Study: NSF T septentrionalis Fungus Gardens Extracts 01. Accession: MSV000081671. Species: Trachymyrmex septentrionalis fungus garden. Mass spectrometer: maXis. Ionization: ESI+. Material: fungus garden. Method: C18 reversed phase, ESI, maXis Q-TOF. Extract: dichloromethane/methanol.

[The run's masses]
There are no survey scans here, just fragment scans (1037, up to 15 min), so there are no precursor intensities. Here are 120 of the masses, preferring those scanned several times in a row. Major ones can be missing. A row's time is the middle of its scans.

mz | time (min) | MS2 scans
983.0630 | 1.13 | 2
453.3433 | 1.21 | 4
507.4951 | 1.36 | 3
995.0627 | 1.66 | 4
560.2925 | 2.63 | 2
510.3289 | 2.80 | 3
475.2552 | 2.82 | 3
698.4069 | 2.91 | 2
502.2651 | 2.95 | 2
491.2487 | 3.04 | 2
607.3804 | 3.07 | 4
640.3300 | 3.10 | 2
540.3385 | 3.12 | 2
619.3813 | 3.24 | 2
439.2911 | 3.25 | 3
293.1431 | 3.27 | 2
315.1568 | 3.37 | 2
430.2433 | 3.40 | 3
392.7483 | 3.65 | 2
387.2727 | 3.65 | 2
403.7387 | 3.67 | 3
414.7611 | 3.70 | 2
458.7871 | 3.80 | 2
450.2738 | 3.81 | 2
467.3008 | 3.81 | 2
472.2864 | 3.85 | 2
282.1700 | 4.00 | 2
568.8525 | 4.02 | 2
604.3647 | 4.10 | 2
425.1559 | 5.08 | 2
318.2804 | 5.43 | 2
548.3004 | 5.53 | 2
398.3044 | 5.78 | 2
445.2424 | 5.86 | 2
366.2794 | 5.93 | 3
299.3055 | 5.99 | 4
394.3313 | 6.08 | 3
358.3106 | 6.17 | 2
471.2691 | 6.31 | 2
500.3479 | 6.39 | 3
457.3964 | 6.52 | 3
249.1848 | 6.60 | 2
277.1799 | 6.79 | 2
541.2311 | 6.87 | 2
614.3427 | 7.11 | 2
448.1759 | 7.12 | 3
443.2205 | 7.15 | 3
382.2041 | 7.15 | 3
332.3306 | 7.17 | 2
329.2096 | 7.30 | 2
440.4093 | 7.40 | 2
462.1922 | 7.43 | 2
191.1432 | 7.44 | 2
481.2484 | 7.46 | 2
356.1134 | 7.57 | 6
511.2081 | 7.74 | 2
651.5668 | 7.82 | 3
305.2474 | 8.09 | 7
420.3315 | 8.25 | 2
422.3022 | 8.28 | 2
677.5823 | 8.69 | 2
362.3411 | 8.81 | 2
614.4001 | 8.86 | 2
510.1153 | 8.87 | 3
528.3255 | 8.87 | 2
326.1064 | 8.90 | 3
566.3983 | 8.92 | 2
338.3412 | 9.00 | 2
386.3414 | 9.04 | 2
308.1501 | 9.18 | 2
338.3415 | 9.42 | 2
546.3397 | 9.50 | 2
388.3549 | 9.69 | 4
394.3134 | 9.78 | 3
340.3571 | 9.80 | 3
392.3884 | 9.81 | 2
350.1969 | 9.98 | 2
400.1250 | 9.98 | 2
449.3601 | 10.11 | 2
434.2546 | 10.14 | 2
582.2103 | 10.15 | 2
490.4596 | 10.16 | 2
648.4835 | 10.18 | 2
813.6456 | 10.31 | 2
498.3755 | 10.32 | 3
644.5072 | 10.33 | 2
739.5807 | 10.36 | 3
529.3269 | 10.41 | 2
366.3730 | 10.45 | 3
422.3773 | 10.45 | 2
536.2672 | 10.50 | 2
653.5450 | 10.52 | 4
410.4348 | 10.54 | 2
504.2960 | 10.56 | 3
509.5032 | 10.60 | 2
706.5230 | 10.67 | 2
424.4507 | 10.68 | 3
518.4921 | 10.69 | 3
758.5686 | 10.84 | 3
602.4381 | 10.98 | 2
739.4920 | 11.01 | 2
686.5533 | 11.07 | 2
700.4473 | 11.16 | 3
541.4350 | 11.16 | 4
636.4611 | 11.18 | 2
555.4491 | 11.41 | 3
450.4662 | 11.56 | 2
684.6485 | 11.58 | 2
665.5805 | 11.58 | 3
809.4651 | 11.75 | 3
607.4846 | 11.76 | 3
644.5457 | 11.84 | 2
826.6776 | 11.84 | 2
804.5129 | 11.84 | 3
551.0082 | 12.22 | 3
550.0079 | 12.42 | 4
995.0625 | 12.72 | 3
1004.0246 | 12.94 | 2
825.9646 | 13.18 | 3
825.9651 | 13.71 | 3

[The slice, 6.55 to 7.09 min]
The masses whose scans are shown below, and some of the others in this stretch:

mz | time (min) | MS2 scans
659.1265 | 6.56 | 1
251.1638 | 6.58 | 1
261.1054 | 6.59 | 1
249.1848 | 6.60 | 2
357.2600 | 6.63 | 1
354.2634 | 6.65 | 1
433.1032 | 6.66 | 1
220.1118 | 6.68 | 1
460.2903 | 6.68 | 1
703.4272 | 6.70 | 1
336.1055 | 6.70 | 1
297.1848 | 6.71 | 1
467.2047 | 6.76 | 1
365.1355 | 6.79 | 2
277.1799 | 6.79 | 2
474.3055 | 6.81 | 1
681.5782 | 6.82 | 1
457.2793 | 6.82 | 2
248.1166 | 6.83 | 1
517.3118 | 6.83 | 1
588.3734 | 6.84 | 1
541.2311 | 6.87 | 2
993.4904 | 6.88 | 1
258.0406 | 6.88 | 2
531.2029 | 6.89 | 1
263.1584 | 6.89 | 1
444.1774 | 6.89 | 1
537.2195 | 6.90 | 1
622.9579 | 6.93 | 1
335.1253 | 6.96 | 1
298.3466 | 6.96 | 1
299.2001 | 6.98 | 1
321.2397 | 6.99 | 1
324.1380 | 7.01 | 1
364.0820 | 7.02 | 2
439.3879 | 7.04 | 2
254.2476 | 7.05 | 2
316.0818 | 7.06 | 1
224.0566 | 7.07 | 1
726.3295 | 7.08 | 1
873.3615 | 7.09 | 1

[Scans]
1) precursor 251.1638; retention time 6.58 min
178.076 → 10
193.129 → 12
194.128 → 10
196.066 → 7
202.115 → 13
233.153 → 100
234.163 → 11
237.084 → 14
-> The ion is C15H23O3+. Estimated probability 0.91.
Assigned peaks: 233.153 C15H21O2+ (loss of H2O)

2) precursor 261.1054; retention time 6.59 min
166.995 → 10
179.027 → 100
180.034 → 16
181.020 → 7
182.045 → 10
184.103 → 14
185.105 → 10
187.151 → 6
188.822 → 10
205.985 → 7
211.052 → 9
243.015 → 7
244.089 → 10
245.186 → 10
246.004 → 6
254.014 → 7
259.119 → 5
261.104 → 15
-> Ranked ion formulas (unconfirmed): C14H17N2OS+ 0.11.

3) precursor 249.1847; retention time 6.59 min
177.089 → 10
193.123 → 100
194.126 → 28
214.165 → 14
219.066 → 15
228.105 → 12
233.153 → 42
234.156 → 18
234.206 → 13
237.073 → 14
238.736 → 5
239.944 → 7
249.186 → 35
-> Best ion formula, uncertain: C16H25O2+. Estimated probability 0.88.
Assigned peaks: 193.123 C12H17O2+ (loss of C4H8); 233.153 C15H21O2+ (loss of CH4); 249.186 C16H25O2+ (precursor)

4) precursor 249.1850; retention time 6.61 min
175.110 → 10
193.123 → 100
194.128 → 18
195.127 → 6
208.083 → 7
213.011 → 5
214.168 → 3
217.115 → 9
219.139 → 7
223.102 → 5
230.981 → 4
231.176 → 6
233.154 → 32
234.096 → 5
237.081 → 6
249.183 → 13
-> Best ion formula, uncertain: C16H25O2+. Estimated probability 0.89.
Assigned peaks: 193.123 C12H17O2+ (loss of C4H8); 233.154 C15H21O2+ (loss of CH4); 249.183 C16H25O2+ (precursor)

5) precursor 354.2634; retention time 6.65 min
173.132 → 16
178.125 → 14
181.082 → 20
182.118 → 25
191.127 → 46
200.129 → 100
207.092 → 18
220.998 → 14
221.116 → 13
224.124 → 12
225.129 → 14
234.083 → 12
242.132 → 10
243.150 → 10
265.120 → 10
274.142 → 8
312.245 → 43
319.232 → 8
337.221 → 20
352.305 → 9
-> The ion is C20H36NO4+.

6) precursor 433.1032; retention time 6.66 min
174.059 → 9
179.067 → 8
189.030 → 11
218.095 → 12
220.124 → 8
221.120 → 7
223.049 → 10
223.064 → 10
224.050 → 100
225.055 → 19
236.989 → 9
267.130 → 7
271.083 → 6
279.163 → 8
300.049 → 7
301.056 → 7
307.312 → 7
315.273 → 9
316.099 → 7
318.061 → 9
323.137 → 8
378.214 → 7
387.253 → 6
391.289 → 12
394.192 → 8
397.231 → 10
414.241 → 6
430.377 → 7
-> Ranked ion formulas (unconfirmed): C18H22N2NaO7S+ 0.12.

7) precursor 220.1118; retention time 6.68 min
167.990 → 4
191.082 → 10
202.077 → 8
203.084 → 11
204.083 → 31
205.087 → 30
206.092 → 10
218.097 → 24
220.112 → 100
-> The ion is C16H14N+. A better scan would help confirm this.

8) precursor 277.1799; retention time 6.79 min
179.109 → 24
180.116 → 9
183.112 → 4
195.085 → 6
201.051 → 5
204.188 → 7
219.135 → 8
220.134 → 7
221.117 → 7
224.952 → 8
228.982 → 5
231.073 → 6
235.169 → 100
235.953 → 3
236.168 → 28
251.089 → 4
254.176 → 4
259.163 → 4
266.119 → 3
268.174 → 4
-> The ion is C17H25O3+. A better scan would help confirm this. Estimated probability 0.97.
Candidates for C17H24O3 [M+H]+, with the chance of each: (3,6-ditert-butyl-2-formylphenyl) acetate, CC(=O)Oc1c(C(C)(C)C)ccc(C(C)(C)C)c1C=O: 0.08; (2,6-ditert-butyl-4-formylphenyl) acetate, CC(=O)Oc1c(C(C)(C)C)cc(C=O)cc1C(C)(C)C: 0.03; CC(=O)OC=C1C=C(C(C)(C)C)C(=O)C(C(C)(C)C)=C1: 0.03; not listed: 0.86
Assigned peaks: 221.117 C13H17O3+ (loss of C4H8); 235.169 C15H23O2+ (loss of C2H2O)

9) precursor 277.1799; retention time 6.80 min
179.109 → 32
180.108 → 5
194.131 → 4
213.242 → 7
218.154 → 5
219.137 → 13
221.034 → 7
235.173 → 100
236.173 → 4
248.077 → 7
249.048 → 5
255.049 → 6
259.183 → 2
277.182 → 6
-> The ion is C17H25O3+. A better scan would help confirm this. Much of the strong signal is not assigned to this ion.

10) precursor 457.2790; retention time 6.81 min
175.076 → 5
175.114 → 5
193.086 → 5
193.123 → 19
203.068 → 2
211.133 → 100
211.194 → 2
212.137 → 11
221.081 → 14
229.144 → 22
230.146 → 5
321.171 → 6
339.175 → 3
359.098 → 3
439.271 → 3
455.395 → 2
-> The ion is C24H41O8+. A better scan would help confirm this. Estimated probability 0.93.
Assigned peaks: 193.086 C11H13O3+; 211.133 C12H19O3+; 221.081 C12H13O4+; 229.144 C12H21O4+

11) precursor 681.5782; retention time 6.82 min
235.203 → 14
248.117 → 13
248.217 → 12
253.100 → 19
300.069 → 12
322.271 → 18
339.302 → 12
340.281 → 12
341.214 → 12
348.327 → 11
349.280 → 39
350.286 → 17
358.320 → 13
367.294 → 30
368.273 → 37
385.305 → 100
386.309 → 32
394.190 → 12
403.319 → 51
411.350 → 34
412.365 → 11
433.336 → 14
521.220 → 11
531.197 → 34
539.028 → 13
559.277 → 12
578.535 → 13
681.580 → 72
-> Best ion formula, uncertain: C40H77N2O6+. A better scan would help confirm this.

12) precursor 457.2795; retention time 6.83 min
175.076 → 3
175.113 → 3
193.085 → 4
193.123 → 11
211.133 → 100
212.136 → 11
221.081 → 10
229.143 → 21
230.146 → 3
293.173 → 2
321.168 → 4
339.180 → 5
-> The ion is C24H41O8+. Estimated probability 0.97.
Assigned peaks: 193.085 C11H13O3+; 193.123 C12H17O2+; 211.133 C12H19O3+; 221.081 C12H13O4+; 229.143 C12H21O4+; 339.180 C18H27O6+

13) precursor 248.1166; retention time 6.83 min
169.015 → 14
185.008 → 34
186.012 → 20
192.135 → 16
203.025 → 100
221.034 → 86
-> Best ion formula, uncertain: C10H19ClN3O2+. A better scan would help confirm this. Much of the strong signal is not assigned to this ion.

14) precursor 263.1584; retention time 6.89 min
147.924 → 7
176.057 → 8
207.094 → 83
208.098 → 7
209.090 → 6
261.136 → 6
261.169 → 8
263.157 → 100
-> Ranked ion formulas (unconfirmed): C15H23N2S+ 0.13.

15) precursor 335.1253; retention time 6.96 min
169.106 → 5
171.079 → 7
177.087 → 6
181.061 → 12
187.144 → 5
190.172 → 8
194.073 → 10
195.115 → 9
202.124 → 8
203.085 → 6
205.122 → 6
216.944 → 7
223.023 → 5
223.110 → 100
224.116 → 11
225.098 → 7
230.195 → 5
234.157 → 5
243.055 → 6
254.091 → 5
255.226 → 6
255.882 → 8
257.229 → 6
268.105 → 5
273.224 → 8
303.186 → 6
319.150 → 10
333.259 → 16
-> Best ion formula, uncertain: C19H20NaO4+. May be an in-source fragment.

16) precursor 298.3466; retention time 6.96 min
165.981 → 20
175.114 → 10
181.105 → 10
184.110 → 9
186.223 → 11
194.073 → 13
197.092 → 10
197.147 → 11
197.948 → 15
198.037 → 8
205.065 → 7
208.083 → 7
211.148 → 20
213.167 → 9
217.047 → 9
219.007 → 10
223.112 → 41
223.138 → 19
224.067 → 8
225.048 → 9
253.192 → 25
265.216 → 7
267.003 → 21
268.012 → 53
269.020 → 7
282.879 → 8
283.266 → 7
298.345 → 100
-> Best ion formula, uncertain: C20H44N+. Much of the strong signal is not assigned to this ion.

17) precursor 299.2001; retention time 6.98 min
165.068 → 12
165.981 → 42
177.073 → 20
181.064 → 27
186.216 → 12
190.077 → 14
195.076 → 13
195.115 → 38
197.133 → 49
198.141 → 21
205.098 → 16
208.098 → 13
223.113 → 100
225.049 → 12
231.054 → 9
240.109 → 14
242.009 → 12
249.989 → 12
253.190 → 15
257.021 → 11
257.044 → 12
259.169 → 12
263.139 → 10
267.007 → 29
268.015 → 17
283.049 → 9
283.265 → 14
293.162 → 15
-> Best ion formula, uncertain: C20H27O2+. Much of the strong signal is not assigned to this ion.

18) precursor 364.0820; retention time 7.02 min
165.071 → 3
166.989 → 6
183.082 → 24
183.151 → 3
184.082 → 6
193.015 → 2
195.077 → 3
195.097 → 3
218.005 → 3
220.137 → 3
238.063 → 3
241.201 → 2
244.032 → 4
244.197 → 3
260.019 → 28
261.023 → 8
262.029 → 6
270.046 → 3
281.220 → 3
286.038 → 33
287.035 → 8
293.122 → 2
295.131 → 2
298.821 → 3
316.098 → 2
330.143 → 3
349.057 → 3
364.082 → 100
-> Ranked ion formulas (unconfirmed): C15H19NNaO6S+ 0.13.

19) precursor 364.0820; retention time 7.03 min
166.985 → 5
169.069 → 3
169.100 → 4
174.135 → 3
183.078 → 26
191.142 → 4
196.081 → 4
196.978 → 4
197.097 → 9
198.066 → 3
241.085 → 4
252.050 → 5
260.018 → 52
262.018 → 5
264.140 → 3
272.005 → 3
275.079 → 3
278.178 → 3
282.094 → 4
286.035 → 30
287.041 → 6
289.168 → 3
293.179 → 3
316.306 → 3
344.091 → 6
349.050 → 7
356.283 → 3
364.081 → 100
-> Neutral losses: C6H6 to 286.035.

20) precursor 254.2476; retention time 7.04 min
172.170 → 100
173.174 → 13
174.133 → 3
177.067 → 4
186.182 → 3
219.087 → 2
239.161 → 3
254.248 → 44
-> The ion is C16H32NO+. Estimated probability 0.98.
Candidates for C16H31NO [M+H]+, with the chance of each: N-cyclohexyldecanamide, CCCCCCCCCC(=O)NC1CCCCC1: 0.20; not listed: 0.80
Assigned peaks: 172.170 C10H22NO+ (loss of C6H10); 254.248 C16H32NO+ (precursor)

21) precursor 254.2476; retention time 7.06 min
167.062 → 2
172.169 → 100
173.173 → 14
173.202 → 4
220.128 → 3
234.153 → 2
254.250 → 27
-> The ion is C16H32NO+. A better scan would help confirm this. Estimated probability 0.96.
Candidates for C16H31NO [M+H]+, with the chance of each: N-cyclohexyldecanamide, CCCCCCCCCC(=O)NC1CCCCC1: 0.18; not listed: 0.82
Assigned peaks: 172.169 C10H22NO+ (loss of C6H10); 254.250 C16H32NO+ (precursor)

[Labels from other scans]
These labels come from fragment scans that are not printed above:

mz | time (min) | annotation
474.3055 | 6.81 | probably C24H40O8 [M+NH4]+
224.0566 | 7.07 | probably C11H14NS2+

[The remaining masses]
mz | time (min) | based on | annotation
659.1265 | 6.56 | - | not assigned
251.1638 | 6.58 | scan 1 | C15H23O3+
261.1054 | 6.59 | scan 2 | not assigned
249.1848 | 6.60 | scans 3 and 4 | tentatively C16H25O2+
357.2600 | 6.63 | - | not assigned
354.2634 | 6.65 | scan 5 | probably C20H36NO4+
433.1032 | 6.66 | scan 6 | not assigned
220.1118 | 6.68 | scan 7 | probably C16H14N+
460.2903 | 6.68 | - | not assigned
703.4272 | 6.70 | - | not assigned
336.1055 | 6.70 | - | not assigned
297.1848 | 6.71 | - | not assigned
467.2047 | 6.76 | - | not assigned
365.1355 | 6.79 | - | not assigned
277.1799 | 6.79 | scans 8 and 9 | probably C17H25O3+
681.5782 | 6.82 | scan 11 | tentatively C40H77N2O6+
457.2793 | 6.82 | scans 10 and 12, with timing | probably [M+H]+ of the molecule that gives 474.3055 (C24H40O8)
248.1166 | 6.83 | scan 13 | tentatively C10H19ClN3O2+ (the spectrum may be mixed)
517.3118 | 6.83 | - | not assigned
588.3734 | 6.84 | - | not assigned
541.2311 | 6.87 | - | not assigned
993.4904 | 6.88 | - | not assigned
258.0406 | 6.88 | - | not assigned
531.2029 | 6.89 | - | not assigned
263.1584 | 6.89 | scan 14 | not assigned
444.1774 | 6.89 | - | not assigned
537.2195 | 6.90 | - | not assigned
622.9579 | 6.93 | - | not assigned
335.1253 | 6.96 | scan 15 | tentatively C19H20NaO4+
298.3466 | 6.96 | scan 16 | tentatively C20H44N+ (the spectrum may be mixed)
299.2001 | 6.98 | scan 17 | tentatively C20H27O2+ (the spectrum may be mixed)
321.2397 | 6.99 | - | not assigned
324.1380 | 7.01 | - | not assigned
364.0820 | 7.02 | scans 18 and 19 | not assigned
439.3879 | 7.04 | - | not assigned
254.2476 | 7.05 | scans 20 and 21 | C16H32NO+
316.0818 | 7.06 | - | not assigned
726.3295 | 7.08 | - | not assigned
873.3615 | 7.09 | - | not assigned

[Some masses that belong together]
- At 6.81 min, 2 masses probably come from one molecule, C24H40O8: 474.3055 [M+NH4]+ and 457.2793 [M+H]+.